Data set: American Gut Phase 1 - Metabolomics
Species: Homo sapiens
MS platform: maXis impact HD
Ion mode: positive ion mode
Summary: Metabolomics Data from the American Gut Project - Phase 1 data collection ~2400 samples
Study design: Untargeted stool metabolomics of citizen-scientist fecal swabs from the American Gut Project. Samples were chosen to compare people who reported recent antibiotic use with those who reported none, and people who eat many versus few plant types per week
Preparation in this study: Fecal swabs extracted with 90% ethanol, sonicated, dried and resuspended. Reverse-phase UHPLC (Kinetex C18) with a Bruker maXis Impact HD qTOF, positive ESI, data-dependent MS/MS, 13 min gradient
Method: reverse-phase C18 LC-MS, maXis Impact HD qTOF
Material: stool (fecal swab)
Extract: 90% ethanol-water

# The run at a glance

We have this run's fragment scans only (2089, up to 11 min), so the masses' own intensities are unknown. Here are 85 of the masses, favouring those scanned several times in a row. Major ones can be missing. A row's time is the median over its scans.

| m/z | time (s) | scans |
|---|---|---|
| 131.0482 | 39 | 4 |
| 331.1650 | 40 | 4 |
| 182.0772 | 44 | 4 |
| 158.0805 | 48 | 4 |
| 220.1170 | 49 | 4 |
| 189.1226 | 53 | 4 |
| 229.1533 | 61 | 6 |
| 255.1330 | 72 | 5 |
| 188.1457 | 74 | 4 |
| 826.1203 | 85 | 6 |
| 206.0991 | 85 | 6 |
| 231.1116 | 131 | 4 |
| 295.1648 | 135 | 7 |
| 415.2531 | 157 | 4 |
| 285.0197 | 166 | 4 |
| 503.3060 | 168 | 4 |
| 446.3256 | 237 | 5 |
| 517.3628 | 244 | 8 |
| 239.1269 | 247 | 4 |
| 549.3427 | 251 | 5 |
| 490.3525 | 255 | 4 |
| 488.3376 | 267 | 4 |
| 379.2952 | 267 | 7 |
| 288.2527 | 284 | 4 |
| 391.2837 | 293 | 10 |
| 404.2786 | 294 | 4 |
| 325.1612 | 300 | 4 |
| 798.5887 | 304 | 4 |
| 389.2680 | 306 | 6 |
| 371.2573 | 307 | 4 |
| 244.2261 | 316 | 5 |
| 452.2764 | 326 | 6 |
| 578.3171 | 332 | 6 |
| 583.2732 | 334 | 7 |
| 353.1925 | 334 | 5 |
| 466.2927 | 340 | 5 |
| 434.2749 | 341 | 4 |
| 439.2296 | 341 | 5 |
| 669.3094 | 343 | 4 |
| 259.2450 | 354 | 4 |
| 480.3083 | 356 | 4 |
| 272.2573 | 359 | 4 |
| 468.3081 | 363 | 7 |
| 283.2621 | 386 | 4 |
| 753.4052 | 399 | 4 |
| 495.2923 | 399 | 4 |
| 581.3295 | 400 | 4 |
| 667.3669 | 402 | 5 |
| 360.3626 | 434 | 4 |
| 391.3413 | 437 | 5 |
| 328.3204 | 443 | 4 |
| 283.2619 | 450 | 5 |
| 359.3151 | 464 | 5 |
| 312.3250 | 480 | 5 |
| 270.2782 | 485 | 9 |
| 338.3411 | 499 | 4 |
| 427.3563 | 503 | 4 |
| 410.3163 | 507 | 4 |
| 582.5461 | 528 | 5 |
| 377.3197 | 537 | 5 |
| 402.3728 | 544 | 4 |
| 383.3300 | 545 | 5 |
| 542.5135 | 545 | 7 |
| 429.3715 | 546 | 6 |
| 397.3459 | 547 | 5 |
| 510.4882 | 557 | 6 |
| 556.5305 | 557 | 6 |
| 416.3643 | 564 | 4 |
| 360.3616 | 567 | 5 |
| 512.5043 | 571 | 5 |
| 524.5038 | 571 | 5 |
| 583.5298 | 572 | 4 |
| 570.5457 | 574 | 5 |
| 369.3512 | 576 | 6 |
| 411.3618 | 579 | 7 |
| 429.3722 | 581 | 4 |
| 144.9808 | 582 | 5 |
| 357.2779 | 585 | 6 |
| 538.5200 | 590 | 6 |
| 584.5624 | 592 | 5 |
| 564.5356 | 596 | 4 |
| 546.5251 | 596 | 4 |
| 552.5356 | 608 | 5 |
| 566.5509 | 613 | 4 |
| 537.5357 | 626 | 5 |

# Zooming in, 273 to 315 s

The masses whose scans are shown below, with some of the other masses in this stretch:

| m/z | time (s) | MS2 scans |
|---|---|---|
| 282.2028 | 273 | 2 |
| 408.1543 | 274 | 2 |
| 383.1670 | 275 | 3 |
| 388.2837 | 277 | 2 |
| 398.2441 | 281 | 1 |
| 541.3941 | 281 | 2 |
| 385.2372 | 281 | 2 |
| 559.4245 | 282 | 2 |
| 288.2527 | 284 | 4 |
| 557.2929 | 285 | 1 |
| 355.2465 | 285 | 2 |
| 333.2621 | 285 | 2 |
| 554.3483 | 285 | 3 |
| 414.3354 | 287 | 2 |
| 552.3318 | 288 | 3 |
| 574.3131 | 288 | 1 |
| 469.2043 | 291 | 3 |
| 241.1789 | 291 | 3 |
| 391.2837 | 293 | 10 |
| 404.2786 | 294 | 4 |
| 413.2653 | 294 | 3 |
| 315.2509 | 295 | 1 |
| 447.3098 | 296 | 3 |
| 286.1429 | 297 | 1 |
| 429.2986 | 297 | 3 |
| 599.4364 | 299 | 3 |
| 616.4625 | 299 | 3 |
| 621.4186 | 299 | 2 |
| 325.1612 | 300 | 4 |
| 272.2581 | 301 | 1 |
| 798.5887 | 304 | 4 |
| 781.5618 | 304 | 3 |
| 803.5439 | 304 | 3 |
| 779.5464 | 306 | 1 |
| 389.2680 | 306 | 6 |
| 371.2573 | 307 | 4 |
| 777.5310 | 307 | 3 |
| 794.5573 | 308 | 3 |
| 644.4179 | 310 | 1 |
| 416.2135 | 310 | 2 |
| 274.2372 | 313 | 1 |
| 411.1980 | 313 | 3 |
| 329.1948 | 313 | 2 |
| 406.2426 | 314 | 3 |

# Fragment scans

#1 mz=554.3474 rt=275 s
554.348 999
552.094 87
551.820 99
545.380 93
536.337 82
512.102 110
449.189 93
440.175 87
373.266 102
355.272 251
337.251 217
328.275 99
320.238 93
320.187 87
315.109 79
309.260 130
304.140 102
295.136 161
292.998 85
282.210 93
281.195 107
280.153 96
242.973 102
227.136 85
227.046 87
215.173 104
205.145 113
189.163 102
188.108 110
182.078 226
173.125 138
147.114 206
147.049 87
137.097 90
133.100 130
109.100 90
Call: Ion formula probably C33H48NO6+. A better scan would help confirm this.

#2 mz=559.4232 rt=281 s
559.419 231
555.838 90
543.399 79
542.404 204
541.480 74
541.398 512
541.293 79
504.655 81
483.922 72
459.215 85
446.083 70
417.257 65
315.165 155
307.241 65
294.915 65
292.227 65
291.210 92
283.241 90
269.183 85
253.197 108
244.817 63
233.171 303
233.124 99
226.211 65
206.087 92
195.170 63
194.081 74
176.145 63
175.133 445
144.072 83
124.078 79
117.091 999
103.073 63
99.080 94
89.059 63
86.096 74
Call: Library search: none. No confident formula. By mass alone: 89.059 C4H9O2+, 86.096 C5H12N+.

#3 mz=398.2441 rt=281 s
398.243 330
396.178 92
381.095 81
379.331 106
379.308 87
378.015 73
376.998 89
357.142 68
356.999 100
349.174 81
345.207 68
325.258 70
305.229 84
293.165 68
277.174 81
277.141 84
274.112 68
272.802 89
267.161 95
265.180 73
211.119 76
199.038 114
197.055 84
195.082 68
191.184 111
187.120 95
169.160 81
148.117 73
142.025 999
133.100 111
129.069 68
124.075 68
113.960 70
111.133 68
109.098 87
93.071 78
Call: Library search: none. No confident formula. By mass alone: 133.100 C10H13+, 129.069 C10H9+, 93.071 C7H9+.

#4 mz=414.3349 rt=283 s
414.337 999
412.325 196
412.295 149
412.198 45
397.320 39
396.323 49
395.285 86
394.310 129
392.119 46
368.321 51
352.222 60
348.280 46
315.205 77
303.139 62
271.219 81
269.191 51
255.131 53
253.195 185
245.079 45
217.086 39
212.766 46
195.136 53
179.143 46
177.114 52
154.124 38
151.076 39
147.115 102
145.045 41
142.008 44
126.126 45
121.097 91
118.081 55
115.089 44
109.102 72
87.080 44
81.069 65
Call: Ion formula probably C27H44NO2+.

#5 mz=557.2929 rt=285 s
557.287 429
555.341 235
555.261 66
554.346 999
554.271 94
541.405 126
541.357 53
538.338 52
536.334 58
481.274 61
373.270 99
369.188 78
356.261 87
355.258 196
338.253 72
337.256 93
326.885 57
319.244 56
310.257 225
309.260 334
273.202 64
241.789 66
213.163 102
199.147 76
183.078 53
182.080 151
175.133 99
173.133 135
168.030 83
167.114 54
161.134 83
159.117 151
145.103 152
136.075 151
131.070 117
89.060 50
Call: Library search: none. No confident formula. By mass alone: 159.117 C12H15+, 89.060 C4H9O2+.

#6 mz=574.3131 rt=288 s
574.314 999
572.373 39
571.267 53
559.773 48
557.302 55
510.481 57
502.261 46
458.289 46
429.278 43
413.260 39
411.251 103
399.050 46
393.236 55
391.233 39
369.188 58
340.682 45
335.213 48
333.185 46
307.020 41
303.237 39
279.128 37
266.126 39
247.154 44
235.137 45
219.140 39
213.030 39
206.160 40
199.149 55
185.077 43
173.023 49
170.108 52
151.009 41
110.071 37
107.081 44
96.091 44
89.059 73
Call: Composition C33H45NNaO6+; not identified further. This ion alone may not settle the call.

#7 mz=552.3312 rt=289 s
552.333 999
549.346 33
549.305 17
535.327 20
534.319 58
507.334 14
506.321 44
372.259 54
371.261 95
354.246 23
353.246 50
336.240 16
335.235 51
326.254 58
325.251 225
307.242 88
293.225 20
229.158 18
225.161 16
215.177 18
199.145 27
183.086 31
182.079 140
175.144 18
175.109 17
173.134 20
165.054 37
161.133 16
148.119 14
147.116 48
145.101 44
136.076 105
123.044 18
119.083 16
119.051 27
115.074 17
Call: Ion C33H46NO6+, likely [M+H]+ of C33H45NO6; structure open. (p = 0.94). Class: Steroids and steroid derivatives.
Structure candidates for C33H45NO6 [M+H]+, most likely first:
- CC(CCC(=O)NC(Cc1ccc(O)cc1)C(=O)O)C1CCC2C3CCC4CC(=O)CCC4(C)C3CC(=O)C12C (in silico) (0.18)
- none of these (0.82)
Peak assignments:
- 115.074 C6H11O2+
- 123.044 C7H7O2+
- 136.076 C8H10NO+
- 145.101 C11H13+
- 147.116 C11H15+
- 165.054 C9H9O3+
- 182.079 C9H12NO3+
- 183.086 C6H15O6+
- 215.177 C16H23+
- 225.161 C17H21+
- 229.158 C16H21O+
- 293.225 C22H29+
- 307.242 C23H31+
- 325.251 C23H33O+
- 335.235 C24H31O+
- 353.246 C24H33O2+
- 506.321 C32H44NO4+
- 534.319 C33H44NO5+
- 552.333 C33H46NO6+ (precursor)

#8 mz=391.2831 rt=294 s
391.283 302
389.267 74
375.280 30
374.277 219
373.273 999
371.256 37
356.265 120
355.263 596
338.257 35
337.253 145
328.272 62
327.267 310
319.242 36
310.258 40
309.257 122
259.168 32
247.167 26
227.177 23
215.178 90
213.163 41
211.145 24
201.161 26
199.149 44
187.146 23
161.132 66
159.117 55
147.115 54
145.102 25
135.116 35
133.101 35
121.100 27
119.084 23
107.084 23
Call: Composition C24H39O4+; not identified further. (p = 1.00). Class: Steroids and steroid derivatives.
Peak assignments:
- 147.115 C11H15+
- 159.117 C12H15+
- 161.132 C12H17+
- 199.149 C15H19+
- 213.163 C16H21+
- 215.178 C16H23+
- 309.257 C23H33+
- 327.267 C23H35O+
- 337.253 C24H33O+
- 355.263 C24H35O2+
- 373.273 C24H37O3+
- 391.283 C24H39O4+ (precursor)

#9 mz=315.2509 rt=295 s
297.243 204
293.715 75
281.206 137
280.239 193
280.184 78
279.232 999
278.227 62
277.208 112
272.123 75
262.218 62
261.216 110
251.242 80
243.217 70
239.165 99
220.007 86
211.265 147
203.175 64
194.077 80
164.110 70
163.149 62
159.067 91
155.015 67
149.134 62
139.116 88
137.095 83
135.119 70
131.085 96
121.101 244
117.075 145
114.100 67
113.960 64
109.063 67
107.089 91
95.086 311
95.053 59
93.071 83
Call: Ion C18H35O4+, likely [M+H]+ of C18H34O4; structure open. (p = 0.79).
Peak assignments:
- 95.086 C7H11+
- 109.063 C7H9O+
- 121.101 C9H13+
- 131.085 C10H11+
- 137.095 C9H13O+
- 279.232 C18H31O2+

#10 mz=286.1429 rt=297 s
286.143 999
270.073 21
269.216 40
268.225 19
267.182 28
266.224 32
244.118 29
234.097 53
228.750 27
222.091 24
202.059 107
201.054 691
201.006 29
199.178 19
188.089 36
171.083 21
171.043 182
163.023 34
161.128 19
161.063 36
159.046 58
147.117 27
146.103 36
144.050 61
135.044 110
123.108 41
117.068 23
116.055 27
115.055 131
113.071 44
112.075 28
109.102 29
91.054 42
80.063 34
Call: Composition C17H20NO3+; not identified further. A better scan would help confirm this. (p = 0.97).
Peak assignments:
- 91.054 C7H7+
- 112.075 C6H10NO+
- 135.044 C8H7O2+
- 171.043 C11H7O2+
- 201.054 C12H9O3+
- 286.143 C17H20NO3+ (precursor)

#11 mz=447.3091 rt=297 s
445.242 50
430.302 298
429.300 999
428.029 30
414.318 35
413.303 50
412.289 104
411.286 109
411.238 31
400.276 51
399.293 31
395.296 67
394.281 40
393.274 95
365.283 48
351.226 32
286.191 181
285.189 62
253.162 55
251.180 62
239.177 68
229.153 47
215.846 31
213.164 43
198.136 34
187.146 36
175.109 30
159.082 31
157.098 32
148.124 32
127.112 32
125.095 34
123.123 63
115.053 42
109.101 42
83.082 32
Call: Ion C27H43O5+, likely [M+H]+ of C27H42O5; structure open. (p = 0.84).
Peak assignments:
- 109.101 C8H13+
- 115.053 C9H7+
- 239.177 C18H23+
- 365.283 C26H37O+
- 393.274 C27H37O2+
- 411.286 C27H39O3+
- 429.300 C27H41O4+

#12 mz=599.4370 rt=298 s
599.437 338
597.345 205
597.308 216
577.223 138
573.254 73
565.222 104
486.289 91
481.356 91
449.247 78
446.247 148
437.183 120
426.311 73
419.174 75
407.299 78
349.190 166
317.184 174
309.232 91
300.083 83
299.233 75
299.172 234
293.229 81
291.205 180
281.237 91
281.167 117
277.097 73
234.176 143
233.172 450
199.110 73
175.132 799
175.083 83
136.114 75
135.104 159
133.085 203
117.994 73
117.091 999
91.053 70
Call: Likely PPG (10), CC(O)COC(C)COC(C)COC(C)COC(C)COC(C)COC(C)COC(C)COC(C)COC(C)CO or a close isomer (C30H62O11, [M+H]+). (p = 0.70). Class: Organooxygen compounds. A better scan would help confirm this.
Structure candidates for C30H62O11 [M+H]+, most likely first:
- PPG (10), CC(O)COC(C)COC(C)COC(C)COC(C)COC(C)COC(C)COC(C)COC(C)COC(C)CO (0.47)
- CC(O)COC(C)COC(C)COC(C)COC(C)COCC(C)OCC(C)OCC(C)OCC(C)OCC(C)O (0.17)
- none of these (0.36)
Peak assignments:
- 91.053 C7H7+
- 117.091 C6H13O2+
- 133.085 C6H13O3+
- 175.132 C9H19O3+
- 199.110 C14H15O+
- 233.172 C12H25O4+
- 293.229 C15H33O5+
- 299.233 C21H31O+
- 407.299 C21H43O7+
- 599.437 C30H63O11+ (precursor)

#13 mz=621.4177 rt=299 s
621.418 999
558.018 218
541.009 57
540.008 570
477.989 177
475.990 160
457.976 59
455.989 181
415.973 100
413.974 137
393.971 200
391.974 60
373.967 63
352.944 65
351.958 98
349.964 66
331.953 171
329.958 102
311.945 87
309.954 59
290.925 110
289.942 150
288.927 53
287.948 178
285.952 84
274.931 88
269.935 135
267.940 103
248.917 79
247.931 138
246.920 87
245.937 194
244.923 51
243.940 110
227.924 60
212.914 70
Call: Comes out with scan 12, and together they fit one molecule, C30H62O11, as [M+H]+ there and [M+Na]+ here. That would make the ion C30H62NaO11+.

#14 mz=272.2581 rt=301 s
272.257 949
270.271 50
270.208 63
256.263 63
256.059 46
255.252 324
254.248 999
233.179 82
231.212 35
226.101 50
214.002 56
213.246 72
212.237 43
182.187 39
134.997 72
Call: Ion formula probably C16H34NO2+. A better scan would help confirm this. (p = 0.84).
Structure candidates for C16H33NO2 [M+H]+, most likely first:
- 3-dehydrohexadecasphinganine, CCCCCCCCCCCCCC(=O)C(N)CO (0.23)
- N-dodecyl-3-hydroxybutanamide, CCCCCCCCCCCCNC(=O)CC(C)O (0.05)
- none of these (0.72)
Peak assignments:
- 212.237 C14H30N+
- 254.248 C16H32NO+
- 272.257 C16H34NO2+ (precursor)

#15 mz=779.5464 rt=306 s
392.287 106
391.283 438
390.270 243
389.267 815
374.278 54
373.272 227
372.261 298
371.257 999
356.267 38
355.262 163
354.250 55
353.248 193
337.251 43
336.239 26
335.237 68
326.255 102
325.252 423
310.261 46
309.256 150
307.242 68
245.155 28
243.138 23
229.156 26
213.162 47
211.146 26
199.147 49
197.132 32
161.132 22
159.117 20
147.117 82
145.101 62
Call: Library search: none. No confident formula. By mass alone: 147.117 C11H15+, 145.101 C11H13+.

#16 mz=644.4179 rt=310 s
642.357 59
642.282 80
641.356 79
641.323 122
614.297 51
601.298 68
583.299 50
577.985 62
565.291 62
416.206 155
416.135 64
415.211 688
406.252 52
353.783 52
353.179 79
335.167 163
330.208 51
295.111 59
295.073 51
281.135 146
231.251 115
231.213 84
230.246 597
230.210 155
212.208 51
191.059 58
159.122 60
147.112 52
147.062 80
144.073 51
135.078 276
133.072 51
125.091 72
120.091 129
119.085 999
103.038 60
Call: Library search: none. No confident formula. By mass alone: 119.085 C9H11+, 103.038 C4H7O3+.

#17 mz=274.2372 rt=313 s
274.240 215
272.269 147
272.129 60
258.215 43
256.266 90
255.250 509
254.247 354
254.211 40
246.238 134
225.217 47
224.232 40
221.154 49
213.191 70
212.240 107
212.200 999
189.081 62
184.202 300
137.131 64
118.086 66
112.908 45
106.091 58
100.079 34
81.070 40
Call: Composition C15H32NO3+; not identified further. A better scan would help confirm this.

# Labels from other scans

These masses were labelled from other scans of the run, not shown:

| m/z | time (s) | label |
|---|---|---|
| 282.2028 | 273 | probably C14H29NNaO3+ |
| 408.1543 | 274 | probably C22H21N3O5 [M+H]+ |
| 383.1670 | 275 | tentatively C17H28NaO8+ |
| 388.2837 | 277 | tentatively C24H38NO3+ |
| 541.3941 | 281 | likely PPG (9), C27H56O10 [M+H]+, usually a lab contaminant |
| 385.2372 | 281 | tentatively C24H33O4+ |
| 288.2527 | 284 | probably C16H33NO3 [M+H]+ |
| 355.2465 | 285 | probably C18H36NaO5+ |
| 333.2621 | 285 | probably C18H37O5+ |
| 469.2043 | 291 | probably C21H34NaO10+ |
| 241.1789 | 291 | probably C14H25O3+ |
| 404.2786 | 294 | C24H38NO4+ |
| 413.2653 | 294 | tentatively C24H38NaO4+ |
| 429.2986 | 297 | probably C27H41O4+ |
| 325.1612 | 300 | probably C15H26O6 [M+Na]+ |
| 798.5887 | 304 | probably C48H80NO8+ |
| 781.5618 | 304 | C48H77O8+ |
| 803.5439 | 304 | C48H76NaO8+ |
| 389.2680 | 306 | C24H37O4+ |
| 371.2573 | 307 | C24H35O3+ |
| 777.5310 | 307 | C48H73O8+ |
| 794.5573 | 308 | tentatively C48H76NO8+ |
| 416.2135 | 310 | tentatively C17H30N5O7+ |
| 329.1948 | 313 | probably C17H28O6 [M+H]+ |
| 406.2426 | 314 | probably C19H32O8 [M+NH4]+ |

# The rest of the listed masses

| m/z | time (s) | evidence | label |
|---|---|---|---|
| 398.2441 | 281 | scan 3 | unassigned |
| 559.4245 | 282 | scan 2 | unassigned |
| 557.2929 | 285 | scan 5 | unassigned |
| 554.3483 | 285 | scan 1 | tentatively C33H48NO6+ |
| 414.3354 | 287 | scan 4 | tentatively C27H44NO2+ |
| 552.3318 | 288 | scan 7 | probably C33H45NO6 [M+H]+ |
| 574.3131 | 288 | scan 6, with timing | probably [M+Na]+ of the molecule that gives 552.3318 (C33H45NO6) |
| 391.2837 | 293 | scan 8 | C24H39O4+ |
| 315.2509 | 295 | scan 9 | probably C18H34O4 [M+H]+ |
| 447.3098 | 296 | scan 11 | probably C27H42O5 [M+H]+ |
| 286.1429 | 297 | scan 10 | probably C17H20NO3+ |
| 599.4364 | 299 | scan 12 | likely PPG (10) or an isomer, C30H62O11 [M+H]+, usually a lab contaminant |
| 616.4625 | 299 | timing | probably [M+NH4]+ of the molecule that gives 599.4364 (likely PPG (10) or an isomer), usually a lab contaminant |
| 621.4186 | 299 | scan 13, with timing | probably [M+Na]+ of the molecule that gives 599.4364 (likely PPG (10) or an isomer), usually a lab contaminant |
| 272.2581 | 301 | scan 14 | tentatively C16H34NO2+ |
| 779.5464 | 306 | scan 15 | unassigned |
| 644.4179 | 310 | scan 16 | unassigned |
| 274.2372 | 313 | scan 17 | probably C15H32NO3+ |
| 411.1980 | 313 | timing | probably [M+Na]+ of the molecule that gives 406.2426 (C19H32O8) |

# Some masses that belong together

- At 288 s, 2 masses probably come from one molecule, C33H45NO6: 552.3318 [M+H]+ and 574.3131 [M+Na]+.
- At 299 s, 3 masses probably come from one molecule, likely PPG (10) or an isomer (C30H62O11), usually a lab contaminant: 599.4364 [M+H]+, 621.4186 [M+Na]+ and 616.4625 [M+NH4]+.
- At 314 s, 2 masses probably come from one molecule, C19H32O8: 406.2426 [M+NH4]+ and 411.1980 [M+Na]+.